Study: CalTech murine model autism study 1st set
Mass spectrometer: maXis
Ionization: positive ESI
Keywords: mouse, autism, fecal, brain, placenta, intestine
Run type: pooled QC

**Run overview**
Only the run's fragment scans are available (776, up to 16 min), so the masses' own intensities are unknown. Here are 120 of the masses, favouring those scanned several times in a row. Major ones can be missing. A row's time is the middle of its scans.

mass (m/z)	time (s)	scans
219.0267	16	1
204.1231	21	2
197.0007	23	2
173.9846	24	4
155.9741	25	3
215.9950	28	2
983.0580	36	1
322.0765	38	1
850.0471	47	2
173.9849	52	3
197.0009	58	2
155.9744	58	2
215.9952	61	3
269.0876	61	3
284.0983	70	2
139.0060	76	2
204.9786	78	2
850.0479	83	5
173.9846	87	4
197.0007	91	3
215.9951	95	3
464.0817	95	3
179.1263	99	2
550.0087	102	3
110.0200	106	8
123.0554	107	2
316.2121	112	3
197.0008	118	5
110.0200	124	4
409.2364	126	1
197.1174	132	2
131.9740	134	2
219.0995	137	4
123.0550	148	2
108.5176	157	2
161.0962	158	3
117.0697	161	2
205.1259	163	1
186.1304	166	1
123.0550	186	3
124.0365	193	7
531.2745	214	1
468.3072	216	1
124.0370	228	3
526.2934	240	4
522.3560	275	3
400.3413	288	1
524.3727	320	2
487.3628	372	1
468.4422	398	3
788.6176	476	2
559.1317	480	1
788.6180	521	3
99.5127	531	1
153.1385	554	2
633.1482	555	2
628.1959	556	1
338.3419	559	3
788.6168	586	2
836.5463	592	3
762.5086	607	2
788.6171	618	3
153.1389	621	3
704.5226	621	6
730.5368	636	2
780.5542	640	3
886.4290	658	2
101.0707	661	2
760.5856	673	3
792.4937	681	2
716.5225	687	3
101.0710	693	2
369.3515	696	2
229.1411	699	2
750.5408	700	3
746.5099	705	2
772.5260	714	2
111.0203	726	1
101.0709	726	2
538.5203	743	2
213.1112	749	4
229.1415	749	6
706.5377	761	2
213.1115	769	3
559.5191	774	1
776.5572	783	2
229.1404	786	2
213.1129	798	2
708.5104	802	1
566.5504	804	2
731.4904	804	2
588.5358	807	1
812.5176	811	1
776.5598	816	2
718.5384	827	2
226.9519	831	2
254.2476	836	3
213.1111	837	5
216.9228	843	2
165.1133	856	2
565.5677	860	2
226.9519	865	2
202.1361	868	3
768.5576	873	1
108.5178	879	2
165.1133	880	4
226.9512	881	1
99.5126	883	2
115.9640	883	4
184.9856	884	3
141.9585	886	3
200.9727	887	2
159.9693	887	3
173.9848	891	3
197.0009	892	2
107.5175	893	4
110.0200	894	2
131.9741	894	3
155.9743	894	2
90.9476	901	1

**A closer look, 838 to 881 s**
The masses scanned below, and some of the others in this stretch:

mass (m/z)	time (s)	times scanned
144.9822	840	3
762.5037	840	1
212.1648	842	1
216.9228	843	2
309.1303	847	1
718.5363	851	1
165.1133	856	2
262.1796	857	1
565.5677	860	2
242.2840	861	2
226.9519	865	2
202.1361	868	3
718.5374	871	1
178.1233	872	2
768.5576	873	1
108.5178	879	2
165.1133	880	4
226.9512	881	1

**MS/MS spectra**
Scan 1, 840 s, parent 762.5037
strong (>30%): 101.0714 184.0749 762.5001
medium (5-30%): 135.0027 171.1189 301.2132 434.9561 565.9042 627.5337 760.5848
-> Tentative composition C41H74NNaO8P+. Another ion of the same compound would help confirm this.

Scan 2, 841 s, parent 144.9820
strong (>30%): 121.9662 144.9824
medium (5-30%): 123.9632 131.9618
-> Reads as inorganic or metal-containing ion.

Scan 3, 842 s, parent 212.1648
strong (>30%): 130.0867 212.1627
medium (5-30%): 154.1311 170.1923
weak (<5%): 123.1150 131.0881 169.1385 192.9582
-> Ion formula C12H22NO2+; adduct and structure open. This scan alone may not settle the call.
Candidates for C12H21NO2 [M+H]+, with the chance of each:
1-cyclohexylpiperidine-2-carboxylic acid, O=C(O)C1CCCCN1C1CCCCC1: 0.22
1-(cyclohexylamino)cyclopentane-1-carboxylic acid, O=C(O)C1(NC2CCCCC2)CCCC1: 0.18
cyclohexyl piperidine-2-carboxylate, O=C(OC1CCCCC1)C1CCCCN1: 0.04
none of these: 0.56
Annotated peaks:
m/z 212.1627 precursor
m/z 130.0867 C6H12NO2+ loss of C6H10

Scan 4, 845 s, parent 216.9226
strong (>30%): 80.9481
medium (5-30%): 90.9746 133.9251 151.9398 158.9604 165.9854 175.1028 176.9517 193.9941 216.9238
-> Reads as inorganic or metal-containing ion.

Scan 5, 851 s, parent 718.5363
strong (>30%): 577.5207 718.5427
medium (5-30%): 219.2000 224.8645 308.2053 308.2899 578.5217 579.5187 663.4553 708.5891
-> phosphatidylethanolamine; PE 34:1; C39H76NO8P; [M+H]+.
Annotated peaks:
m/z 718.5427 precursor
m/z 577.5207 C37H69O4+

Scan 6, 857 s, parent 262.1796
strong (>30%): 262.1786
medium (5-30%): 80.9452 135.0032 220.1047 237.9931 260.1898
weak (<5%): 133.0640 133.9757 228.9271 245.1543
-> Tentative composition C16H24NO2+.

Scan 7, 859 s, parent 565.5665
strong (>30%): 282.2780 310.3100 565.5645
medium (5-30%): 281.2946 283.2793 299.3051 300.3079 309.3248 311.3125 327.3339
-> Tentatively N-[2-(hexadecanoylamino)ethyl]octadecanamide, CCCCCCCCCCCCCCCCCC(=O)NCCNC(=O)CCCCCCCCCCCCCCC or a related isomer (C36H72N2O2, [M+H]+).
Candidates for C36H72N2O2 [M+H]+, with the chance of each:
N-[2-(hexadecanoylamino)ethyl]octadecanamide, CCCCCCCCCCCCCCCCCC(=O)NCCNC(=O)CCCCCCCCCCCCCCC: 0.42
none of these: 0.58
Annotated peaks:
m/z 565.5645 precursor
m/z 327.3339 C20H43N2O+
m/z 310.3100 C20H40NO+
m/z 309.3248 C20H41N2+
m/z 299.3051 C18H39N2O+
m/z 282.2780 C18H36NO+
m/z 281.2946 C18H37N2+

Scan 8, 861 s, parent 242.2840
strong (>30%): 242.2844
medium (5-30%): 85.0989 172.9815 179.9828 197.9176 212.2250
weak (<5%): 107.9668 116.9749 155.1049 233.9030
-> Ion formula C16H36N+; adduct and structure open.

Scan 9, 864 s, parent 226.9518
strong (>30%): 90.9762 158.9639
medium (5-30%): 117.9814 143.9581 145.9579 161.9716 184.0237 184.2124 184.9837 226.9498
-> Reads as salt cluster ion.

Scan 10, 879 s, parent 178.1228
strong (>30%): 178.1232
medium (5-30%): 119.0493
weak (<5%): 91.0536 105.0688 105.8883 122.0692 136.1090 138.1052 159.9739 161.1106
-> Ion formula C11H16NO+; adduct and structure open.
Annotated peaks:
m/z 178.1232 precursor
m/z 119.0493 C8H7O+ loss of C3H9N
m/z 105.0688 C8H9+ loss of C3H7NO
m/z 91.0536 C7H7+ loss of C4H9NO

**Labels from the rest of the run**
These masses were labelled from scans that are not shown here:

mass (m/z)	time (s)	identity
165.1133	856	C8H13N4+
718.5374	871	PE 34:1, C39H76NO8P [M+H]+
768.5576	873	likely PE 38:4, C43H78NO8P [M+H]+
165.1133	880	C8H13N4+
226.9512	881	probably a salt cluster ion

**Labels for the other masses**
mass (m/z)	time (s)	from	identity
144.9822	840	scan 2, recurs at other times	probably an inorganic or metal-containing ion (perhaps background, or a peak's tail)
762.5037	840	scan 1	tentatively C41H74NNaO8P+
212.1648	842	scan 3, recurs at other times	probably C12H22NO2+ (perhaps background, or a peak's tail)
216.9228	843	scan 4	probably an inorganic or metal-containing ion
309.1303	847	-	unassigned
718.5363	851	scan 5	PE 34:1, C39H76NO8P [M+H]+
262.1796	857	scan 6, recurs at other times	tentatively C16H24NO2+ (perhaps background, or a peak's tail)
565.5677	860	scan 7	tentatively N-[2-(hexadecanoylamino)ethyl]octadecanamide or an isomer, C36H72N2O2 [M+H]+, usually a lab contaminant
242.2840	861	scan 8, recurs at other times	probably C16H36N+ (perhaps background, or a peak's tail)
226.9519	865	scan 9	probably a salt cluster ion
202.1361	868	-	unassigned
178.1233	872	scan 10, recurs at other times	C11H16NO+ (perhaps background, or a peak's tail)
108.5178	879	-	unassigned